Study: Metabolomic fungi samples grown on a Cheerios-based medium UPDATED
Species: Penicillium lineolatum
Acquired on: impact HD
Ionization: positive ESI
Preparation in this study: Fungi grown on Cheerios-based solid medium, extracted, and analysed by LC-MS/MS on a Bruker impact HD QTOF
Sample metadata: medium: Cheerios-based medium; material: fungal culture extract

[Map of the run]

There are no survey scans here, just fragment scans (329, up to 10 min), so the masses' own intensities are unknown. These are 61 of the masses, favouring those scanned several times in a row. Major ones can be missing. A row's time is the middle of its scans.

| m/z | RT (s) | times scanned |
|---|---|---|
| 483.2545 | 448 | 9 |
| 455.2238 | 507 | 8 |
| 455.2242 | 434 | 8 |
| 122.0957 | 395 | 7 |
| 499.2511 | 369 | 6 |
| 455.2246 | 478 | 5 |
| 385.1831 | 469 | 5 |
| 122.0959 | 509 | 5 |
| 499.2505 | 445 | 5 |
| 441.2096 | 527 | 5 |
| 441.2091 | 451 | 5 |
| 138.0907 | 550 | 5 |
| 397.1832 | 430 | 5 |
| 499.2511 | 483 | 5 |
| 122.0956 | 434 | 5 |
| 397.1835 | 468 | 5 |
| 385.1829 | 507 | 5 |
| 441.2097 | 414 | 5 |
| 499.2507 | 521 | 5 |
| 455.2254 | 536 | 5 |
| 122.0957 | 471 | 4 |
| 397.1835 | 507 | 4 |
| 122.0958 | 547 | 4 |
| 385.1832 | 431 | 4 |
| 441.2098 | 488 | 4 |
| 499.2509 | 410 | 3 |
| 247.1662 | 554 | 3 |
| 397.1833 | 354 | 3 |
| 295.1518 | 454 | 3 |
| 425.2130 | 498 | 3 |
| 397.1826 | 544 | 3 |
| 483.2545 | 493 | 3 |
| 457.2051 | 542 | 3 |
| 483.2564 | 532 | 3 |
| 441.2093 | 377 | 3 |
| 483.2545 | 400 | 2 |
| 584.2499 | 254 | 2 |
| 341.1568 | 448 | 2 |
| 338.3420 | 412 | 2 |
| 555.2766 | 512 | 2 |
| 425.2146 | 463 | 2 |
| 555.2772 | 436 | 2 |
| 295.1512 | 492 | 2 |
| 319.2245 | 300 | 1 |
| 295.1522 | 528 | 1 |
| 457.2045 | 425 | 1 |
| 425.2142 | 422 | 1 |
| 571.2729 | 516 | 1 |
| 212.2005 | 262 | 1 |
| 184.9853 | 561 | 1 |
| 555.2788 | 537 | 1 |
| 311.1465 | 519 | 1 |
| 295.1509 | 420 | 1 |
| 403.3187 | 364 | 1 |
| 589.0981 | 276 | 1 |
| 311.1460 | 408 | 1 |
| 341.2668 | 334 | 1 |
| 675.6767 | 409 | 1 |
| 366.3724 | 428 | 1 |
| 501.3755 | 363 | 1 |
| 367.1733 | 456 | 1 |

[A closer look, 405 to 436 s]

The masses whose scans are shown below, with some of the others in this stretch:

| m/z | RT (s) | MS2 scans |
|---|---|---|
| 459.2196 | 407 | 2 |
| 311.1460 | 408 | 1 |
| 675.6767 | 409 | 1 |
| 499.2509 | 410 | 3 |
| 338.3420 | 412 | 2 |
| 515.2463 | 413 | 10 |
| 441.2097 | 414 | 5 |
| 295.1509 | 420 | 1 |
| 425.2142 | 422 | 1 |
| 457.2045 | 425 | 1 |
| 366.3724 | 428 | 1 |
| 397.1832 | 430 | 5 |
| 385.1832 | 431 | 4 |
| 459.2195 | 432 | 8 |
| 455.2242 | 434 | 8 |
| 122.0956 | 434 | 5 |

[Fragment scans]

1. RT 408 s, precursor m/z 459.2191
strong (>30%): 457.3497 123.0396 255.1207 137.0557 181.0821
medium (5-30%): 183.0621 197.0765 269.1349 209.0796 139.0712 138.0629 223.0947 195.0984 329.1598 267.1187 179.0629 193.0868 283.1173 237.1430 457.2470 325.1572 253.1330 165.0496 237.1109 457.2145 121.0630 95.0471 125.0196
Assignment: Likely magnesium adduct ion: MgC16H38N3O8Cl+.

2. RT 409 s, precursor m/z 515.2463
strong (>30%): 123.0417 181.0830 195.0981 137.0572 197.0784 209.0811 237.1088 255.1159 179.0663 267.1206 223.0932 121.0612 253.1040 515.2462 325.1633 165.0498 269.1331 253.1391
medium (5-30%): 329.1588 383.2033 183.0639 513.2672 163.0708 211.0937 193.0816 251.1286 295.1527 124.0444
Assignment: Best ion formula, uncertain: C21H35N6O9+. This spectrum alone may not be enough to confirm it.
Peaks: 211.0937 = C7H11N6O2+ | 329.1588 = C16H25O7+ | 383.2033 = C16H27N6O5+ | 515.2462 = precursor

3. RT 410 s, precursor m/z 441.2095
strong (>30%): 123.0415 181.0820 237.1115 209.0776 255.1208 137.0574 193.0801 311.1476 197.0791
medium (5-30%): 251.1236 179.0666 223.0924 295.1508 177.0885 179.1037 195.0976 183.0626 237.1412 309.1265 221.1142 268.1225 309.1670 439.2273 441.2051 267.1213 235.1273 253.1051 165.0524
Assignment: Likely formula C20H34O9 ([M+Na]+, ion C20H34NaO9+). This scan alone may not settle the call.
Peaks: 221.1142 = C11H18NaO3+ | 251.1236 = C12H20NaO4+ | 309.1670 = C15H26NaO5+ | 441.2051 = precursor

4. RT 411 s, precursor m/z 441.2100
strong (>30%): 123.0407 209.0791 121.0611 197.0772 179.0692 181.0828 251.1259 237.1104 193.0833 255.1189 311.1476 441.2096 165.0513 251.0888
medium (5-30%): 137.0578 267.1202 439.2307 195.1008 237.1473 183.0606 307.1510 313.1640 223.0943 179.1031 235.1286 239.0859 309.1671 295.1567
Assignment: Likely formula C20H34O9 ([M+Na]+, ion C20H34NaO9+). This scan alone may not settle the call.
Peaks: 251.0888 = C11H16NaO5+ | 309.1671 = C15H26NaO5+ | 313.1640 = C16H25O6+ | 441.2096 = precursor

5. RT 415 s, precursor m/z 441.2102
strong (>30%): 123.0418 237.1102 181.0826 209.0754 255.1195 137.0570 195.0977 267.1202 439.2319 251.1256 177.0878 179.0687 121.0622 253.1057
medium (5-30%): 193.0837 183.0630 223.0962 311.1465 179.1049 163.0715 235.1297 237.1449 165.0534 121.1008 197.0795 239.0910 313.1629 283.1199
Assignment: Likely formula C20H34O9 ([M+Na]+, ion C20H34NaO9+). This scan alone may not settle the call.
Peaks: 121.1008 = C9H13+ | 237.1449 = C12H22NaO3+ | 239.0910 = C12H15O5+

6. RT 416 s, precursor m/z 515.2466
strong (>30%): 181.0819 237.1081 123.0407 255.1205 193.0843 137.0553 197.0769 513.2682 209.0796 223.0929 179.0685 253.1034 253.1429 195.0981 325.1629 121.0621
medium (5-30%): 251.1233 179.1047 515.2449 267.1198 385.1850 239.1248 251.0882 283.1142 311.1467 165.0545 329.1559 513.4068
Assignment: Best ion formula, uncertain: C21H35N6O9+. This spectrum alone may not be enough to confirm it.

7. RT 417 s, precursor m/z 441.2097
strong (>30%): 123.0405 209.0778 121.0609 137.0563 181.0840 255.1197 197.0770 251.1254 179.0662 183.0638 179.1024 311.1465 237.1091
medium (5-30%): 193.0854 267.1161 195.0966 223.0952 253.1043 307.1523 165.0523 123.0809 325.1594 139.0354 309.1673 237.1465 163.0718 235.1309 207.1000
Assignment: Likely formula C20H34O9 ([M+Na]+, ion C20H34NaO9+). This scan alone may not settle the call.
Peaks: 123.0809 = C8H11O+ | 139.0354 = C5H8NaO3+ | 253.1043 = C11H18NaO5+ | 309.1673 = C15H26NaO5+ | 325.1594 = C15H26NaO6+

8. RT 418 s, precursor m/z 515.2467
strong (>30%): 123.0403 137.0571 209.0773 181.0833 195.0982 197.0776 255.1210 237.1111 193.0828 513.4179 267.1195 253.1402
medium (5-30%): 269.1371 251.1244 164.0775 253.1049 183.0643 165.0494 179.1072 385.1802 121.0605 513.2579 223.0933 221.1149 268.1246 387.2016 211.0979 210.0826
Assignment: Best ion formula, uncertain: C21H35N6O9+. This spectrum alone may not be enough to confirm it.
Peaks: 211.0979 = C12H11N4+ | 221.1149 = C9H13N6O+ | 268.1246 = C7H18N5O6+ | 385.1802 = C15H25N6O6+

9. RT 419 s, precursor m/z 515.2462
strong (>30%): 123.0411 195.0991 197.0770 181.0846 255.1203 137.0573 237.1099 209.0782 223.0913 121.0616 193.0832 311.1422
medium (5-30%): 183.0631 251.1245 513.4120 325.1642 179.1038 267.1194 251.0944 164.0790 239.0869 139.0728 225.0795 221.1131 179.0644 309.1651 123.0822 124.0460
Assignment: Best ion formula, uncertain: C21H35N6O9+. This spectrum alone may not be enough to confirm it.
Peaks: 225.0795 = C14H11NO2+• | 251.0944 = C16H13NO2+•

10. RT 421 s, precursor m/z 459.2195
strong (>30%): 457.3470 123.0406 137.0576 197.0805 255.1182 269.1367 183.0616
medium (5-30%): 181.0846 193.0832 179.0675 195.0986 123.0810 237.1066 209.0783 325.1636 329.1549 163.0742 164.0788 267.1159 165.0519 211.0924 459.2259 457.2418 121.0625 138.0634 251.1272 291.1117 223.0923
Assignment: Likely magnesium adduct ion: MgC16H38N3O8Cl+.

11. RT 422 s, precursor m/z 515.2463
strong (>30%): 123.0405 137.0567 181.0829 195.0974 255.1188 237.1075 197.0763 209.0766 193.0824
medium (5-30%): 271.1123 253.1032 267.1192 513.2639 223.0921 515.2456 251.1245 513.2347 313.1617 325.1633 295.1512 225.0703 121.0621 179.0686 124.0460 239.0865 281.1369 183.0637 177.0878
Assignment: Best ion formula, uncertain: C21H35N6O9+. This spectrum alone may not be enough to confirm it.

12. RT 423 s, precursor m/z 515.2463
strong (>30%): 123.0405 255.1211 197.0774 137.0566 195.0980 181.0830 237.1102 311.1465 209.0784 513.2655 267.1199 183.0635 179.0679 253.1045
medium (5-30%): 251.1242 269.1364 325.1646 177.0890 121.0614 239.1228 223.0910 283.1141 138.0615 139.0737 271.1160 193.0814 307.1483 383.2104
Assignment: Best ion formula, uncertain: C21H35N6O9+. This spectrum alone may not be enough to confirm it.
Peaks: 139.0737 = C6H9N3O+• | 253.1045 = C9H13N6O3+ | 383.2104 = C14H31N4O8+

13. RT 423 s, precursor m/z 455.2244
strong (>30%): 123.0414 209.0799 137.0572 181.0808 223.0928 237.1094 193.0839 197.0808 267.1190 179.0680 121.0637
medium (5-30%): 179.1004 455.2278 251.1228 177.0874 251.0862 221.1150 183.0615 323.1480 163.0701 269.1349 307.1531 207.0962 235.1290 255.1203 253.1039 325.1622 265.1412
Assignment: Likely formula C21H36O9 ([M+Na]+, ion C21H36NaO9+). This scan alone may not settle the call.
Peaks: 221.1150 = C11H18NaO3+ | 253.1039 = C11H18NaO5+ | 269.1349 = C12H22NaO5+ | 307.1531 = C15H24NaO5+ | 323.1480 = C15H24NaO6+ | 455.2278 = precursor

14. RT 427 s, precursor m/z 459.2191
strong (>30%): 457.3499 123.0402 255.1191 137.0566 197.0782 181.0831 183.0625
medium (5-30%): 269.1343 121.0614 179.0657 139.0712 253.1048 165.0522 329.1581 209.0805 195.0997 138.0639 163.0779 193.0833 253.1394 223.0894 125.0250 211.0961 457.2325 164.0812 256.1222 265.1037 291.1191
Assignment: Likely magnesium adduct ion: MgC16H38N3O8Cl+.

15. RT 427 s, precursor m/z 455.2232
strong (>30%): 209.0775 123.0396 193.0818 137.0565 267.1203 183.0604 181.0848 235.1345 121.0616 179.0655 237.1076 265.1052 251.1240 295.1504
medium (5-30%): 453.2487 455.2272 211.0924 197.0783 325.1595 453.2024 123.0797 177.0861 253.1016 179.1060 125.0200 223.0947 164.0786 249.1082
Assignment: Likely formula C21H36O9 ([M+Na]+, ion C21H36NaO9+). This scan alone may not settle the call.
Peaks: 123.0797 = C8H11O+ | 125.0200 = C4H6NaO3+ | 211.0924 = C9H16NaO4+ | 249.1082 = C12H18NaO4+ | 251.1240 = C12H20NaO4+ | 265.1052 = C12H18NaO5+ | 325.1595 = C15H26NaO6+ | 455.2272 = precursor

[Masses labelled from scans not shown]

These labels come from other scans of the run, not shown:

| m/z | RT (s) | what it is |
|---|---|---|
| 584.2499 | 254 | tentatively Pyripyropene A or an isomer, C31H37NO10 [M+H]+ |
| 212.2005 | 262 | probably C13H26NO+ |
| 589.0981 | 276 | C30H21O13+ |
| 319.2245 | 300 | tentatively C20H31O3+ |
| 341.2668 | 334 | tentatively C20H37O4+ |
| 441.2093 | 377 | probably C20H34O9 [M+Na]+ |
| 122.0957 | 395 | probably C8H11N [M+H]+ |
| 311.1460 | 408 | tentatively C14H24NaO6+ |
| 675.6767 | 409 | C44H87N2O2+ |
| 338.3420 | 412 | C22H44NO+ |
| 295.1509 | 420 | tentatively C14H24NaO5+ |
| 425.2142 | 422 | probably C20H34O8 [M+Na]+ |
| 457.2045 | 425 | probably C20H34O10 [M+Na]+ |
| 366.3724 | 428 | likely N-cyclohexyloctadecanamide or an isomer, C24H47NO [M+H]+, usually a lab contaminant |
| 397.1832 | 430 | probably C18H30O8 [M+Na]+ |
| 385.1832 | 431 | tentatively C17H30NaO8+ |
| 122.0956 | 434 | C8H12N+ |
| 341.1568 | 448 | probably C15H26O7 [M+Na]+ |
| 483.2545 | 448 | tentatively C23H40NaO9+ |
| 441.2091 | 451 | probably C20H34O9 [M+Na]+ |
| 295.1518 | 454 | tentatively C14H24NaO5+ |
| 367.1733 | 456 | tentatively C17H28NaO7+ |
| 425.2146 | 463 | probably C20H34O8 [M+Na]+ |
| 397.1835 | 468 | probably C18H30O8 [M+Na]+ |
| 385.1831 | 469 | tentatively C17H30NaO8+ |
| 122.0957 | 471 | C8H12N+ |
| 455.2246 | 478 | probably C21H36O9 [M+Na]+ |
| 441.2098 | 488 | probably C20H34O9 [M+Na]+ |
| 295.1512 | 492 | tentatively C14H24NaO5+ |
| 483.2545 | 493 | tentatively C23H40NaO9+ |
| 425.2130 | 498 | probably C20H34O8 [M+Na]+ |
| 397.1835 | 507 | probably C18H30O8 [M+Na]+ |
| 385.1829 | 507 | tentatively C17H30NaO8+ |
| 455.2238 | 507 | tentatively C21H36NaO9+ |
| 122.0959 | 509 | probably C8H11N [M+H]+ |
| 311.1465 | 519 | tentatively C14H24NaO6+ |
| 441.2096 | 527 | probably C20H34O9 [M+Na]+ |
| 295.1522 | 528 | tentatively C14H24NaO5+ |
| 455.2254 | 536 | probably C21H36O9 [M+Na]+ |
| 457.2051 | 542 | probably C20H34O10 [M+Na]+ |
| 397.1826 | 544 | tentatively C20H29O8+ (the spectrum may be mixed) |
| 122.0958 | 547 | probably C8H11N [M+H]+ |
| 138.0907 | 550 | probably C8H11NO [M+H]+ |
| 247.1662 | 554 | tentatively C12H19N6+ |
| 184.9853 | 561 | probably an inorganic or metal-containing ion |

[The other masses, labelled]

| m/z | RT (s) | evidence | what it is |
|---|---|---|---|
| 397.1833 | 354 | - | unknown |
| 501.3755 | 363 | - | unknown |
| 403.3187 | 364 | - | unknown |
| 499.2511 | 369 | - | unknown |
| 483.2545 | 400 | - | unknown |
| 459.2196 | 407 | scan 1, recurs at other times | probably a magnesium adduct ion (perhaps background, or a peak's tail) |
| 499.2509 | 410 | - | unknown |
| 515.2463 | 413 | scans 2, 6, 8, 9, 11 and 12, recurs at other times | tentatively C21H35N6O9+ (perhaps background, or a peak's tail) |
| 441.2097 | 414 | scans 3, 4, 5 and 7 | probably C20H34O9 [M+Na]+ |
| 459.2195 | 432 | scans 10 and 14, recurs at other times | probably a magnesium adduct ion (perhaps background, or a peak's tail) |
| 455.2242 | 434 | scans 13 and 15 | probably C21H36O9 [M+Na]+ |
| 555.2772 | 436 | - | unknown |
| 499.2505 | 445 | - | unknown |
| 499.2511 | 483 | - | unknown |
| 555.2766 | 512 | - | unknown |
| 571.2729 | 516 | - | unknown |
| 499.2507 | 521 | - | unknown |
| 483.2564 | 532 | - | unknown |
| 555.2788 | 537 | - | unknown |